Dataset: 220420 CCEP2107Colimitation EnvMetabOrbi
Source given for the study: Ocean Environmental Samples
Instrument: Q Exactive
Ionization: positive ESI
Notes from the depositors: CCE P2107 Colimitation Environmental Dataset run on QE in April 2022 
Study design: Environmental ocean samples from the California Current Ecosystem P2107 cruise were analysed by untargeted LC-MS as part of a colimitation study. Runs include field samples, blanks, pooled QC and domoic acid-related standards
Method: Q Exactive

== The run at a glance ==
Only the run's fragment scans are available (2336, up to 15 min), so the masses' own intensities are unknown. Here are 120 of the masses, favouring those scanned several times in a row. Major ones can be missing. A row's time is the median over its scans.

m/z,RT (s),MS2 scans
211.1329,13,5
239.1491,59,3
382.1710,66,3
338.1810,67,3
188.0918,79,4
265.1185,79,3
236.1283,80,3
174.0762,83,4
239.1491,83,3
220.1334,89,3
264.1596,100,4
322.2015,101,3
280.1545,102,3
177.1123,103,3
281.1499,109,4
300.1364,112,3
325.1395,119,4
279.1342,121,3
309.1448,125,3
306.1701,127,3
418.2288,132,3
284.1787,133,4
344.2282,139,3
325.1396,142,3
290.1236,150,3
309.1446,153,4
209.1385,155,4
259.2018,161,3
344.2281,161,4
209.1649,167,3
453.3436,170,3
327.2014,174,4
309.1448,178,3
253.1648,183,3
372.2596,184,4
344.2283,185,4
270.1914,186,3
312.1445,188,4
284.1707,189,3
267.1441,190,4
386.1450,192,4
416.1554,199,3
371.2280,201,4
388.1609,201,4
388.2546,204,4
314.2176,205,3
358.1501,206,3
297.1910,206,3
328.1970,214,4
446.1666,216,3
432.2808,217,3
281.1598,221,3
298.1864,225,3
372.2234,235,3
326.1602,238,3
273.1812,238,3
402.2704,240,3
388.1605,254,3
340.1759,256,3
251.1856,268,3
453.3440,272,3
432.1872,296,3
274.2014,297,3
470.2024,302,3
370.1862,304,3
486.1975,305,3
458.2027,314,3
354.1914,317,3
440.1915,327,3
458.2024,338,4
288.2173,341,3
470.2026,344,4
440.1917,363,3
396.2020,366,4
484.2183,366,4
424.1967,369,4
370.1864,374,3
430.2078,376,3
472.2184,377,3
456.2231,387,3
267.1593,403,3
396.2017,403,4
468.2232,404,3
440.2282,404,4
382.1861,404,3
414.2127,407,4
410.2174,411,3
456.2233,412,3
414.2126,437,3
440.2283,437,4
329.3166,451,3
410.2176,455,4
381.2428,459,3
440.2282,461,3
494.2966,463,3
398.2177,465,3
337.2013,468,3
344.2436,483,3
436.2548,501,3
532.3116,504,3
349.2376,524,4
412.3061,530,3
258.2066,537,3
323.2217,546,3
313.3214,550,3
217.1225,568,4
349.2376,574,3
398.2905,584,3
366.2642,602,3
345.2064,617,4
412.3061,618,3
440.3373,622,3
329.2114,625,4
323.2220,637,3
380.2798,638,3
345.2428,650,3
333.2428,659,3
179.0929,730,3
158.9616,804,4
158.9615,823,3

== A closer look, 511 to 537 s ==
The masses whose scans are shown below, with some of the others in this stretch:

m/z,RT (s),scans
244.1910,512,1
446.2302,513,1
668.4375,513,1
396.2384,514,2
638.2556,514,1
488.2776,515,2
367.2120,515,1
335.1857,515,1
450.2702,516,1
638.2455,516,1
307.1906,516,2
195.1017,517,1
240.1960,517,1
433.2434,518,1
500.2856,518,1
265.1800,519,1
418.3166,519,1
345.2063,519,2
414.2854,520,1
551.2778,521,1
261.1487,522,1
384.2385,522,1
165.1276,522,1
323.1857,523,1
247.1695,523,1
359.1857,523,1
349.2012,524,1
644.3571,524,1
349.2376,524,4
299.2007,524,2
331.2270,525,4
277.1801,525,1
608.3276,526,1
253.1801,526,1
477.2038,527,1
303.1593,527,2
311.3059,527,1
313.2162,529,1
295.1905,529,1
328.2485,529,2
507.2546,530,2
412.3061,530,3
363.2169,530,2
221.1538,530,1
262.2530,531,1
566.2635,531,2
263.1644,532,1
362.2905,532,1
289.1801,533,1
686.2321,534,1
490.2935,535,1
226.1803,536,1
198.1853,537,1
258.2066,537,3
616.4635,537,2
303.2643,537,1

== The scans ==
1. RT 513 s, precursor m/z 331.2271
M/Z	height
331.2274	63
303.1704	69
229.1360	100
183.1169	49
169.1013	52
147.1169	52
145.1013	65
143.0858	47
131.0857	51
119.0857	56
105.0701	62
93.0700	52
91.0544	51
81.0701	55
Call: Composition C21H31O3+; not identified further.
Assigned peaks: m/z 81.0701 C6H9+ | m/z 91.0544 C7H7+ | m/z 93.0700 C7H9+ | m/z 105.0701 C8H9+ | m/z 119.0857 C9H11+ | m/z 131.0857 C10H11+ | m/z 143.0858 C11H11+ | m/z 145.1013 C11H13+ | m/z 147.1169 C11H15+ | m/z 169.1013 C13H13+ | m/z 183.1169 C14H15+ | m/z 331.2274 precursor

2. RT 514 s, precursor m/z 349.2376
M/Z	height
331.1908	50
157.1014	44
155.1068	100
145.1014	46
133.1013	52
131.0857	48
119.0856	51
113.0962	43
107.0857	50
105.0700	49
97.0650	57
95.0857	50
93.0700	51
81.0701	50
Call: Ion C21H33O4+, likely [M+H]+ of C21H32O4; structure open.
Assigned peaks: m/z 81.0701 C6H9+ | m/z 93.0700 C7H9+ | m/z 95.0857 C7H11+ | m/z 97.0650 C6H9O+ | m/z 105.0700 C8H9+ | m/z 107.0857 C8H11+ | m/z 113.0962 C7H13O+ | m/z 119.0856 C9H11+ | m/z 131.0857 C10H11+ | m/z 133.1013 C10H13+ | m/z 145.1014 C11H13+ | m/z 155.1068 C9H15O2+ | m/z 157.1014 C12H13+

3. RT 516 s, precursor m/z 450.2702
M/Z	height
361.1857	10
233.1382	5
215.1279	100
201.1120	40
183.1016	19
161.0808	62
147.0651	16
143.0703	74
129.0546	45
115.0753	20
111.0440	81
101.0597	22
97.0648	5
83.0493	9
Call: Ion C21H40NO9+, likely [M+NH4]+ of C21H36O9; structure open.
Assigned peaks: m/z 83.0493 C5H7O+ | m/z 97.0648 C6H9O+ | m/z 101.0597 C5H9O2+ | m/z 111.0440 C6H7O2+ | m/z 115.0753 C6H11O2+ | m/z 129.0546 C6H9O3+ | m/z 143.0703 C7H11O3+ | m/z 147.0651 C6H11O4+ | m/z 161.0808 C7H13O4+ | m/z 183.1016 C10H15O3+ | m/z 201.1120 C10H17O4+ | m/z 215.1279 C11H19O4+ | m/z 233.1382 C11H21O5+ | m/z 361.1857 C17H29O8+

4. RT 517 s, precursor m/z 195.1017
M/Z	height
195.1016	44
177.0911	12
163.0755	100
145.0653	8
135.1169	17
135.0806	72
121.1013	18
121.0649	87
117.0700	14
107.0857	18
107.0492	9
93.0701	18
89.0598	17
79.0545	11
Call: Ion C11H15O3+, likely [M+H]+ of C11H14O3; structure open.
Assigned peaks: m/z 79.0545 C6H7+ | m/z 93.0701 C7H9+ | m/z 107.0492 C7H7O+ | m/z 107.0857 C8H11+ | m/z 117.0700 C9H9+ | m/z 121.0649 C8H9O+ | m/z 121.1013 C9H13+ | m/z 135.0806 C9H11O+ | m/z 145.0653 C10H9O+ | m/z 163.0755 C10H11O2+ | m/z 177.0911 C11H13O2+ | m/z 195.1016 precursor

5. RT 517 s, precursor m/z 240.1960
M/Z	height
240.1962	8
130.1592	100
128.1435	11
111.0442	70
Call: Ion C14H26NO2+, likely [M+H]+ of C14H25NO2; structure open.
Possible structures for C14H25NO2 [M+H]+ (probability): [5-[(octylamino)methyl]furan-2-yl]methanol, CCCCCCCCNCc1ccc(CO)o1 (0.45) | [5-[(dibutylamino)methyl]furan-2-yl]methanol, CCCCN(CCCC)Cc1ccc(CO)o1 (0.24) | [5-[[bis(2-methylpropyl)amino]methyl]furan-2-yl]methanol, CC(C)CN(Cc1ccc(CO)o1)CC(C)C (0.04) | something else (0.27)
Assigned peaks: m/z 111.0442 C6H7O2+ | m/z 128.1435 C8H18N+ | m/z 130.1592 C8H20N+ | m/z 240.1962 precursor

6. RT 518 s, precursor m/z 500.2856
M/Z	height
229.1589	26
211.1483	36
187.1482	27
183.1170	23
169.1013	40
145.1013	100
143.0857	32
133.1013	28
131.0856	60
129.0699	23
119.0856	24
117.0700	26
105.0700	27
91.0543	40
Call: Ion C25H42NO9+, likely [M+NH4]+ of C25H38O9; structure open.
Assigned peaks: m/z 91.0543 C7H7+ | m/z 105.0700 C8H9+ | m/z 117.0700 C9H9+ | m/z 119.0856 C9H11+ | m/z 129.0699 C10H9+ | m/z 131.0856 C10H11+ | m/z 133.1013 C10H13+ | m/z 143.0857 C11H11+ | m/z 145.1013 C11H13+ | m/z 169.1013 C13H13+ | m/z 183.1170 C14H15+ | m/z 187.1482 C14H19+ | m/z 211.1483 C16H19+ | m/z 229.1589 C16H21O+

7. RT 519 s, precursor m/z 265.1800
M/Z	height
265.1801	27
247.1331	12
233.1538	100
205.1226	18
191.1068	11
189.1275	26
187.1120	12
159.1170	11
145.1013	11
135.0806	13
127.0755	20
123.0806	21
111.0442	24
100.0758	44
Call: Composition C16H25O3+; not identified further.
Assigned peaks: m/z 111.0442 C6H7O2+ | m/z 123.0806 C8H11O+ | m/z 127.0755 C7H11O2+ | m/z 135.0806 C9H11O+ | m/z 145.1013 C11H13+ | m/z 159.1170 C12H15+ | m/z 187.1120 C13H15O+ | m/z 189.1275 C13H17O+ | m/z 191.1068 C12H15O2+ | m/z 205.1226 C13H17O2+ | m/z 233.1538 C15H21O2+ | m/z 265.1801 precursor

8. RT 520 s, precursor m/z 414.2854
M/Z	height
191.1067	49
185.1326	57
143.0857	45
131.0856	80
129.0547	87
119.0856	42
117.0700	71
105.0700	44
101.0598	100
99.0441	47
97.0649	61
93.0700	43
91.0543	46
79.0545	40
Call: Composition C22H40NO6+; not identified further.
Assigned peaks: m/z 79.0545 C6H7+ | m/z 91.0543 C7H7+ | m/z 93.0700 C7H9+ | m/z 97.0649 C6H9O+ | m/z 99.0441 C5H7O2+ | m/z 101.0598 C5H9O2+ | m/z 105.0700 C8H9+ | m/z 117.0700 C9H9+ | m/z 119.0856 C9H11+ | m/z 129.0547 C6H9O3+ | m/z 131.0856 C10H11+ | m/z 143.0857 C11H11+ | m/z 185.1326 C14H17+ | m/z 191.1067 C12H15O2+

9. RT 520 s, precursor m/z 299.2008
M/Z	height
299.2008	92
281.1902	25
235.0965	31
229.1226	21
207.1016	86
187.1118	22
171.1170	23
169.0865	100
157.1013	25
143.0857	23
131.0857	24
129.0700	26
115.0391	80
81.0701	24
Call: Composition C20H27O2+; not identified further.
Assigned peaks: m/z 81.0701 C6H9+ | m/z 129.0700 C10H9+ | m/z 131.0857 C10H11+ | m/z 143.0857 C11H11+ | m/z 157.1013 C12H13+ | m/z 171.1170 C13H15+ | m/z 187.1118 C13H15O+ | m/z 229.1226 C15H17O2+ | m/z 281.1902 C20H25O+ | m/z 299.2008 precursor

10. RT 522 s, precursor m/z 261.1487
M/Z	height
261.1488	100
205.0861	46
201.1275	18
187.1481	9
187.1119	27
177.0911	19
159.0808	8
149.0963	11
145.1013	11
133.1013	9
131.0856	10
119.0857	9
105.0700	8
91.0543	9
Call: Composition C16H21O3+; not identified further.
Assigned peaks: m/z 91.0543 C7H7+ | m/z 105.0700 C8H9+ | m/z 119.0857 C9H11+ | m/z 131.0856 C10H11+ | m/z 133.1013 C10H13+ | m/z 145.1013 C11H13+ | m/z 149.0963 C10H13O+ | m/z 159.0808 C11H11O+ | m/z 177.0911 C11H13O2+ | m/z 187.1119 C13H15O+ | m/z 187.1481 C14H19+ | m/z 201.1275 C14H17O+ | m/z 205.0861 C12H13O3+ | m/z 261.1488 precursor

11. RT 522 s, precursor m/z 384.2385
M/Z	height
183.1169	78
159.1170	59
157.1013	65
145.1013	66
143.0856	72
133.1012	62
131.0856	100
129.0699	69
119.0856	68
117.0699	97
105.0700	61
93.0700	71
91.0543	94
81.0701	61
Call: Ion C20H34NO6+, likely [M+NH4]+ of C20H30O6; structure open.
Assigned peaks: m/z 81.0701 C6H9+ | m/z 91.0543 C7H7+ | m/z 93.0700 C7H9+ | m/z 105.0700 C8H9+ | m/z 117.0699 C9H9+ | m/z 119.0856 C9H11+ | m/z 129.0699 C10H9+ | m/z 131.0856 C10H11+ | m/z 133.1012 C10H13+ | m/z 143.0856 C11H11+ | m/z 145.1013 C11H13+ | m/z 157.1013 C12H13+ | m/z 159.1170 C12H15+ | m/z 183.1169 C14H15+

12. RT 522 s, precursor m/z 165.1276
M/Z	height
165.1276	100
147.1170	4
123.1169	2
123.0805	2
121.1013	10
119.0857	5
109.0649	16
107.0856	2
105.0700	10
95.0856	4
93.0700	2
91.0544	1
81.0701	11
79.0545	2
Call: Composition C11H17O+; not identified further.
Assigned peaks: m/z 79.0545 C6H7+ | m/z 81.0701 C6H9+ | m/z 91.0544 C7H7+ | m/z 93.0700 C7H9+ | m/z 95.0856 C7H11+ | m/z 105.0700 C8H9+ | m/z 107.0856 C8H11+ | m/z 109.0649 C7H9O+ | m/z 119.0857 C9H11+ | m/z 121.1013 C9H13+ | m/z 123.0805 C8H11O+ | m/z 123.1169 C9H15+ | m/z 147.1170 C11H15+ | m/z 165.1276 precursor

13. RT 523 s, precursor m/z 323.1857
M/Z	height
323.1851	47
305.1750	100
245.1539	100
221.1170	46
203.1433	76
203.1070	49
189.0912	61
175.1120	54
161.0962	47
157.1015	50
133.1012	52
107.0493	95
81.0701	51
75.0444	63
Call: Composition C18H27O5+; not identified further.
Assigned peaks: m/z 75.0444 C3H7O2+ | m/z 81.0701 C6H9+ | m/z 107.0493 C7H7O+ | m/z 133.1012 C10H13+ | m/z 157.1015 C12H13+ | m/z 161.0962 C11H13O+ | m/z 175.1120 C12H15O+ | m/z 189.0912 C12H13O2+ | m/z 203.1070 C13H15O2+ | m/z 203.1433 C14H19O+ | m/z 221.1170 C13H17O3+ | m/z 245.1539 C16H21O2+ | m/z 305.1750 C18H25O4+ | m/z 323.1851 precursor

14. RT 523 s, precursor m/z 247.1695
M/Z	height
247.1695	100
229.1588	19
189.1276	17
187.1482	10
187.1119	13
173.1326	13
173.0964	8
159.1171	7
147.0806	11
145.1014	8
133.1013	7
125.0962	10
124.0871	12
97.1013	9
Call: Composition C16H23O2+; not identified further.
Assigned peaks: m/z 97.1013 C7H13+ | m/z 125.0962 C8H13O+ | m/z 133.1013 C10H13+ | m/z 145.1014 C11H13+ | m/z 147.0806 C10H11O+ | m/z 159.1171 C12H15+ | m/z 173.0964 C12H13O+ | m/z 173.1326 C13H17+ | m/z 187.1119 C13H15O+ | m/z 187.1482 C14H19+ | m/z 189.1276 C13H17O+ | m/z 229.1588 C16H21O+ | m/z 247.1695 precursor

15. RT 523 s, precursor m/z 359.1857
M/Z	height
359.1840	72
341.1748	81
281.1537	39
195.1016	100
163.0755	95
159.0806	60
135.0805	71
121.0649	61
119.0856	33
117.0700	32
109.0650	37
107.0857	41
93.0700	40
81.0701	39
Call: Composition C21H27O5+; not identified further.
Assigned peaks: m/z 81.0701 C6H9+ | m/z 93.0700 C7H9+ | m/z 107.0857 C8H11+ | m/z 109.0650 C7H9O+ | m/z 117.0700 C9H9+ | m/z 119.0856 C9H11+ | m/z 121.0649 C8H9O+ | m/z 135.0805 C9H11O+ | m/z 159.0806 C11H11O+ | m/z 163.0755 C10H11O2+ | m/z 195.1016 C11H15O3+ | m/z 281.1537 C19H21O2+ | m/z 341.1748 C21H25O4+ | m/z 359.1840 precursor

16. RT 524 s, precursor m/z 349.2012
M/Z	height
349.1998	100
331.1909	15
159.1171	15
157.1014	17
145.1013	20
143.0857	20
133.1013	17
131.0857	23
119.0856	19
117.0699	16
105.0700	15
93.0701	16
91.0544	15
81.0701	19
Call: Composition C20H29O5+; not identified further.
Assigned peaks: m/z 81.0701 C6H9+ | m/z 91.0544 C7H7+ | m/z 93.0701 C7H9+ | m/z 105.0700 C8H9+ | m/z 117.0699 C9H9+ | m/z 119.0856 C9H11+ | m/z 131.0857 C10H11+ | m/z 133.1013 C10H13+ | m/z 143.0857 C11H11+ | m/z 145.1013 C11H13+ | m/z 157.1014 C12H13+ | m/z 159.1171 C12H15+ | m/z 331.1909 C20H27O4+ | m/z 349.1998 precursor

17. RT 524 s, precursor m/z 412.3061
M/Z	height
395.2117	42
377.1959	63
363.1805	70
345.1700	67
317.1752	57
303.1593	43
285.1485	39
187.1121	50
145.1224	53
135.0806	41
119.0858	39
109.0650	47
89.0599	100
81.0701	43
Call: Ion C23H42NO5+, likely [M+NH4]+ of C23H38O5; structure open.
Assigned peaks: m/z 81.0701 C6H9+ | m/z 109.0650 C7H9O+ | m/z 119.0858 C9H11+ | m/z 135.0806 C9H11O+ | m/z 145.1224 C8H17O2+ | m/z 187.1121 C13H15O+

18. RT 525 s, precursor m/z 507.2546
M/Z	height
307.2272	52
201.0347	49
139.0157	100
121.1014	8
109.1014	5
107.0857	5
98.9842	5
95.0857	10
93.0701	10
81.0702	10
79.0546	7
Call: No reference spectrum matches. No formula scored well. Low-mass fragments fit 121.1014 C9H13+, 107.0857 C8H11+, 95.0857 C7H11+, 93.0701 C7H9+, 81.0702 C6H9+, 79.0546 C6H7+.

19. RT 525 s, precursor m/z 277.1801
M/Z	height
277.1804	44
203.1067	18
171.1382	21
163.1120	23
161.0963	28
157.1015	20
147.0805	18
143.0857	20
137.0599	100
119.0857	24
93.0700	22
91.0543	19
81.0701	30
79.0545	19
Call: Composition C17H25O3+; not identified further.
Assigned peaks: m/z 79.0545 C6H7+ | m/z 81.0701 C6H9+ | m/z 91.0543 C7H7+ | m/z 93.0700 C7H9+ | m/z 119.0857 C9H11+ | m/z 137.0599 C8H9O2+ | m/z 143.0857 C11H11+ | m/z 147.0805 C10H11O+ | m/z 157.1015 C12H13+ | m/z 161.0963 C11H13O+ | m/z 163.1120 C11H15O+ | m/z 171.1382 C10H19O2+ | m/z 203.1067 C13H15O2+ | m/z 277.1804 precursor

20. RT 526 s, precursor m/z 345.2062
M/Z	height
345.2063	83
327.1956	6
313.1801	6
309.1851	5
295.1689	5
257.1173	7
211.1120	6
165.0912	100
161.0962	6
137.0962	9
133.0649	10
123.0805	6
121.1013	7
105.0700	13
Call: Composition C21H29O4+; not identified further.
Assigned peaks: m/z 105.0700 C8H9+ | m/z 121.1013 C9H13+ | m/z 123.0805 C8H11O+ | m/z 133.0649 C9H9O+ | m/z 137.0962 C9H13O+ | m/z 161.0962 C11H13O+ | m/z 165.0912 C10H13O2+ | m/z 211.1120 C15H15O+ | m/z 257.1173 C16H17O3+ | m/z 295.1689 C20H23O2+ | m/z 309.1851 C21H25O2+ | m/z 313.1801 C20H25O3+ | m/z 327.1956 C21H27O3+ | m/z 345.2063 precursor

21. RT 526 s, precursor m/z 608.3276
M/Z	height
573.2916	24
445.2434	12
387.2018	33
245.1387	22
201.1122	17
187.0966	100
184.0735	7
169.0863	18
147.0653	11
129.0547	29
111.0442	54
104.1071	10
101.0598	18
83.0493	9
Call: Ion C28H50NO13+, likely [M+NH4]+ of C28H46O13; structure open.
Assigned peaks: m/z 83.0493 C5H7O+ | m/z 101.0598 C5H9O2+ | m/z 111.0442 C6H7O2+ | m/z 129.0547 C6H9O3+ | m/z 147.0653 C6H11O4+ | m/z 169.0863 C9H13O3+ | m/z 187.0966 C9H15O4+ | m/z 201.1122 C10H17O4+ | m/z 245.1387 C12H21O5+ | m/z 387.2018 C19H31O8+ | m/z 445.2434 C22H37O9+ | m/z 573.2916 C28H45O12+

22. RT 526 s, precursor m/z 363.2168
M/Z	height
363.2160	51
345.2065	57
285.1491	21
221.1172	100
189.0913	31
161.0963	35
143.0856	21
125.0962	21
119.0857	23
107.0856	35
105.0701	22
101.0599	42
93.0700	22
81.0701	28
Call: Ion C21H31O5+, likely [M+H]+ of C21H30O5; structure open.
Assigned peaks: m/z 81.0701 C6H9+ | m/z 93.0700 C7H9+ | m/z 101.0599 C5H9O2+ | m/z 105.0701 C8H9+ | m/z 107.0856 C8H11+ | m/z 119.0857 C9H11+ | m/z 125.0962 C8H13O+ | m/z 143.0856 C11H11+ | m/z 161.0963 C11H13O+ | m/z 189.0913 C12H13O2+ | m/z 221.1172 C13H17O3+ | m/z 285.1491 C18H21O3+ | m/z 345.2065 C21H29O4+ | m/z 363.2160 precursor

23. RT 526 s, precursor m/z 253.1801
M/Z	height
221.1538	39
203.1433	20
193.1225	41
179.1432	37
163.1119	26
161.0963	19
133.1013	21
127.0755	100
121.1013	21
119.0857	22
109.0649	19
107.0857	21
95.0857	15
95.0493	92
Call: Composition C15H25O3+; not identified further.
Assigned peaks: m/z 95.0493 C6H7O+ | m/z 95.0857 C7H11+ | m/z 107.0857 C8H11+ | m/z 109.0649 C7H9O+ | m/z 119.0857 C9H11+ | m/z 121.1013 C9H13+ | m/z 127.0755 C7H11O2+ | m/z 133.1013 C10H13+ | m/z 163.1119 C11H15O+ | m/z 179.1432 C12H19O+ | m/z 193.1225 C12H17O2+ | m/z 203.1433 C14H19O+ | m/z 221.1538 C14H21O2+

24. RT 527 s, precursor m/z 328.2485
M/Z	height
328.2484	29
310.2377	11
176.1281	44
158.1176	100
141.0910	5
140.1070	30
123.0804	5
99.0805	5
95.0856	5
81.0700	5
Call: Level 3: C18H33NO4 | [M+H]+ | CC(C)CC1NC(=O)CCCCCCCC(C)OC(=O)CC1O or isomer.
Assigned peaks: m/z 123.0804 C8H11O+ | m/z 140.1070 C8H14NO+ | m/z 158.1176 C8H16NO2+ | m/z 176.1281 C8H18NO3+ | m/z 310.2377 C18H32NO3+ | m/z 328.2484 precursor

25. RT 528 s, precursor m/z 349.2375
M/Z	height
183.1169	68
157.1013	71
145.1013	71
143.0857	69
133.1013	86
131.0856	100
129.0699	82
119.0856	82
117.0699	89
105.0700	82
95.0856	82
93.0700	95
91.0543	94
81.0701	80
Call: Level 3: related to the [M+H]+ ion of Hydrocortisone, CC12CCC(=O)C=C1CCC1C2C(O)CC2(C)C1CCC2(O)C(=O)CO, with +H2 -O (-13.9793 Da). That gives C21H32O4 ([M+H]+). The formula is firmer than the structure.
Assigned peaks: m/z 81.0701 C6H9+ | m/z 91.0543 C7H7+ | m/z 93.0700 C7H9+ | m/z 95.0856 C7H11+ | m/z 105.0700 C8H9+ | m/z 117.0699 C9H9+ | m/z 119.0856 C9H11+ | m/z 129.0699 C10H9+ | m/z 131.0856 C10H11+ | m/z 133.1013 C10H13+ | m/z 143.0857 C11H11+ | m/z 145.1013 C11H13+ | m/z 157.1013 C12H13+ | m/z 183.1169 C14H15+

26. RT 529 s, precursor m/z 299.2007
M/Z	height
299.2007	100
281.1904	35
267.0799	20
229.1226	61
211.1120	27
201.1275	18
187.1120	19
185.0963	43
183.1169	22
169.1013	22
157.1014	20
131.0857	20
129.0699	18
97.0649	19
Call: Composition C20H27O2+; not identified further.
Assigned peaks: m/z 97.0649 C6H9O+ | m/z 129.0699 C10H9+ | m/z 131.0857 C10H11+ | m/z 157.1014 C12H13+ | m/z 169.1013 C13H13+ | m/z 183.1169 C14H15+ | m/z 185.0963 C13H13O+ | m/z 187.1120 C13H15O+ | m/z 201.1275 C14H17O+ | m/z 211.1120 C15H15O+ | m/z 229.1226 C15H17O2+ | m/z 281.1904 C20H25O+ | m/z 299.2007 precursor

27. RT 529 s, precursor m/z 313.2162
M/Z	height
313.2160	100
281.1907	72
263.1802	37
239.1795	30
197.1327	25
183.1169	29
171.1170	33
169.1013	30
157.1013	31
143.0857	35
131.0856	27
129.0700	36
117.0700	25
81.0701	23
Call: Composition C21H29O2+; not identified further.
Assigned peaks: m/z 81.0701 C6H9+ | m/z 117.0700 C9H9+ | m/z 129.0700 C10H9+ | m/z 131.0856 C10H11+ | m/z 143.0857 C11H11+ | m/z 157.1013 C12H13+ | m/z 169.1013 C13H13+ | m/z 171.1170 C13H15+ | m/z 183.1169 C14H15+ | m/z 197.1327 C15H17+ | m/z 239.1795 C18H23+ | m/z 263.1802 C20H23+ | m/z 281.1907 C20H25O+ | m/z 313.2160 precursor

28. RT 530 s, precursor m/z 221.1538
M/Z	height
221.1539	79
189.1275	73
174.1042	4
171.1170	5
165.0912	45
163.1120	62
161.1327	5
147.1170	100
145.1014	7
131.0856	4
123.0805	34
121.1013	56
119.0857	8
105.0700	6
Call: Composition C14H21O2+; not identified further.
Assigned peaks: m/z 105.0700 C8H9+ | m/z 119.0857 C9H11+ | m/z 121.1013 C9H13+ | m/z 123.0805 C8H11O+ | m/z 131.0856 C10H11+ | m/z 145.1014 C11H13+ | m/z 147.1170 C11H15+ | m/z 161.1327 C12H17+ | m/z 163.1120 C11H15O+ | m/z 165.0912 C10H13O2+ | m/z 171.1170 C13H15+ | m/z 189.1275 C13H17O+ | m/z 221.1539 precursor

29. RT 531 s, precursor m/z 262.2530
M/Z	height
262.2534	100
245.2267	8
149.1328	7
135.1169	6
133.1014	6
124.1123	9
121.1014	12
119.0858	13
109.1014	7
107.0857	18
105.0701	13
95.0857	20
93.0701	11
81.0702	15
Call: Composition C18H32N+; not identified further.
Assigned peaks: m/z 81.0702 C6H9+ | m/z 93.0701 C7H9+ | m/z 95.0857 C7H11+ | m/z 105.0701 C8H9+ | m/z 107.0857 C8H11+ | m/z 109.1014 C8H13+ | m/z 119.0858 C9H11+ | m/z 121.1014 C9H13+ | m/z 124.1123 C8H14N+ | m/z 133.1014 C10H13+ | m/z 135.1169 C10H15+ | m/z 149.1328 C11H17+ | m/z 245.2267 C18H29+ | m/z 262.2534 precursor

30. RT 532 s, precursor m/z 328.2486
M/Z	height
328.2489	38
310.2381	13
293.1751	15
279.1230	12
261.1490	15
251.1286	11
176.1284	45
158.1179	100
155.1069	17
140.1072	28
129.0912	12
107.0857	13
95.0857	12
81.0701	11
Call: [M+H]+ of C18H33NO4; probably CC(C)CC1NC(=O)CCCCCCCC(C)OC(=O)CC1O or a near isomer.
Assigned peaks: m/z 81.0701 C6H9+ | m/z 95.0857 C7H11+ | m/z 107.0857 C8H11+ | m/z 129.0912 C7H13O2+ | m/z 140.1072 C8H14NO+ | m/z 155.1069 C9H15O2+ | m/z 158.1179 C8H16NO2+ | m/z 176.1284 C8H18NO3+ | m/z 310.2381 C18H32NO3+ | m/z 328.2489 precursor

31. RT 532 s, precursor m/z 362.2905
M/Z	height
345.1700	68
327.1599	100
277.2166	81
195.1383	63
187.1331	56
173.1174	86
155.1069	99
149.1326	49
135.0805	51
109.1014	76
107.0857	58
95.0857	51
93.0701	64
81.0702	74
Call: Best ion formula, uncertain: C19H40NO5+.
Assigned peaks: m/z 81.0702 C6H9+ | m/z 93.0701 C7H9+ | m/z 95.0857 C7H11+ | m/z 107.0857 C8H11+ | m/z 109.1014 C8H13+ | m/z 135.0805 C9H11O+ | m/z 149.1326 C11H17+ | m/z 155.1069 C9H15O2+ | m/z 173.1174 C9H17O3+ | m/z 187.1331 C10H19O3+ | m/z 195.1383 C12H19O2+ | m/z 277.2166 C18H29O2+

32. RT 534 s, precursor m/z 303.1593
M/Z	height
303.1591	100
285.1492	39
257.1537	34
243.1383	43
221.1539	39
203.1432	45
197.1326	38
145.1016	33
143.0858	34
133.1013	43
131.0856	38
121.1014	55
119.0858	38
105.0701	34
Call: Composition C18H23O4+; not identified further.
Assigned peaks: m/z 105.0701 C8H9+ | m/z 119.0858 C9H11+ | m/z 121.1014 C9H13+ | m/z 131.0856 C10H11+ | m/z 133.1013 C10H13+ | m/z 143.0858 C11H11+ | m/z 145.1016 C11H13+ | m/z 197.1326 C15H17+ | m/z 203.1432 C14H19O+ | m/z 221.1539 C14H21O2+ | m/z 243.1383 C16H19O2+ | m/z 257.1537 C17H21O2+ | m/z 285.1492 C18H21O3+ | m/z 303.1591 precursor

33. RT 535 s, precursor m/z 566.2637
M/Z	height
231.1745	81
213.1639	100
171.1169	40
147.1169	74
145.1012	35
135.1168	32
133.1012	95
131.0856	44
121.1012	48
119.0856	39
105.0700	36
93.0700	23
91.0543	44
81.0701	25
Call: Tentatively the lipid SQMG 16:4 (C25H40O11S, [M+NH4]+).
Assigned peaks: m/z 81.0701 C6H9+ | m/z 91.0543 C7H7+ | m/z 93.0700 C7H9+ | m/z 105.0700 C8H9+ | m/z 119.0856 C9H11+ | m/z 121.1012 C9H13+ | m/z 131.0856 C10H11+ | m/z 133.1012 C10H13+ | m/z 135.1168 C10H15+ | m/z 145.1012 C11H13+ | m/z 147.1169 C11H15+ | m/z 171.1169 C13H15+ | m/z 213.1639 C16H21+ | m/z 231.1745 C16H23O+

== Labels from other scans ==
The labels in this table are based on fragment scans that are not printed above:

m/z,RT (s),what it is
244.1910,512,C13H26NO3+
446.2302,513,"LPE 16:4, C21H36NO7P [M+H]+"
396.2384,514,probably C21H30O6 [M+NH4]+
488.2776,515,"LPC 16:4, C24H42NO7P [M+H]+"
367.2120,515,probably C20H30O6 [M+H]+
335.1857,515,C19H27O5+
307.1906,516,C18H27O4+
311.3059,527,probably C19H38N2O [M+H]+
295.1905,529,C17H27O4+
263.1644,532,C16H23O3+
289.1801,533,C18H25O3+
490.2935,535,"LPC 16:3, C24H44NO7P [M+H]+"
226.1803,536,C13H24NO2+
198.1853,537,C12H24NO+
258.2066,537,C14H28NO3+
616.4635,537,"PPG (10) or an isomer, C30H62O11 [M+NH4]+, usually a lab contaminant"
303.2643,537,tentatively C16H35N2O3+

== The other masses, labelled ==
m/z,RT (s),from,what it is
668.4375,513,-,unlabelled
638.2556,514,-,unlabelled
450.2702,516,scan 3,probably C21H36O9 [M+NH4]+
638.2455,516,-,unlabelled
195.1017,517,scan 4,probably C11H14O3 [M+H]+
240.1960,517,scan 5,probably C14H25NO2 [M+H]+
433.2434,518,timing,probably [M+H]+ of the molecule that gives 450.2702 (C21H36O9)
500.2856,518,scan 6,probably C25H38O9 [M+NH4]+
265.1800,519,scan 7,C16H25O3+
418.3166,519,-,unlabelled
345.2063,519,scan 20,C21H29O4+
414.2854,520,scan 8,C22H40NO6+
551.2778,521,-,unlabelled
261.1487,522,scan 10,C16H21O3+
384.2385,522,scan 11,probably C20H30O6 [M+NH4]+
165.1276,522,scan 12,C11H17O+
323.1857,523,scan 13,C18H27O5+
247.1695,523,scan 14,C16H23O2+
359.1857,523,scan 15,C21H27O5+
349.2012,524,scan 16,C20H29O5+
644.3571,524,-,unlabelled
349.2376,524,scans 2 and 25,probably C21H32O4 [M+H]+
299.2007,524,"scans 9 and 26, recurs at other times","C20H27O2+ (perhaps background, or a peak's tail)"
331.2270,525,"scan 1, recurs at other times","C21H31O3+ (perhaps background, or a peak's tail)"
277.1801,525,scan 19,C17H25O3+
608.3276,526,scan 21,probably C28H46O13 [M+NH4]+
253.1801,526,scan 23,C15H25O3+
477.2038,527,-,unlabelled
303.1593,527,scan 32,C18H23O4+
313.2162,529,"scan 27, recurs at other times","C21H29O2+ (perhaps background, or a peak's tail)"
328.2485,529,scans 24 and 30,"likely CC(C)CC1NC(=O)CCCCCCCC(C)OC(=O)CC1O or an isomer, C18H33NO4 [M+H]+"
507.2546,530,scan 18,unlabelled
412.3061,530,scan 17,probably C23H38O5 [M+NH4]+
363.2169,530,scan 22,probably C21H30O5 [M+H]+
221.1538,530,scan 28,C14H21O2+
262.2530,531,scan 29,C18H32N+
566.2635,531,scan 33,"tentatively SQMG 16:4, C25H40O11S [M+NH4]+"
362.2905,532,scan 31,tentatively C19H40NO5+
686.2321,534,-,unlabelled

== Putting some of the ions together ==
- At 516 s, 2 masses probably come from one molecule, C21H36O9: 450.2702 [M+NH4]+ and 433.2434 [M+H]+.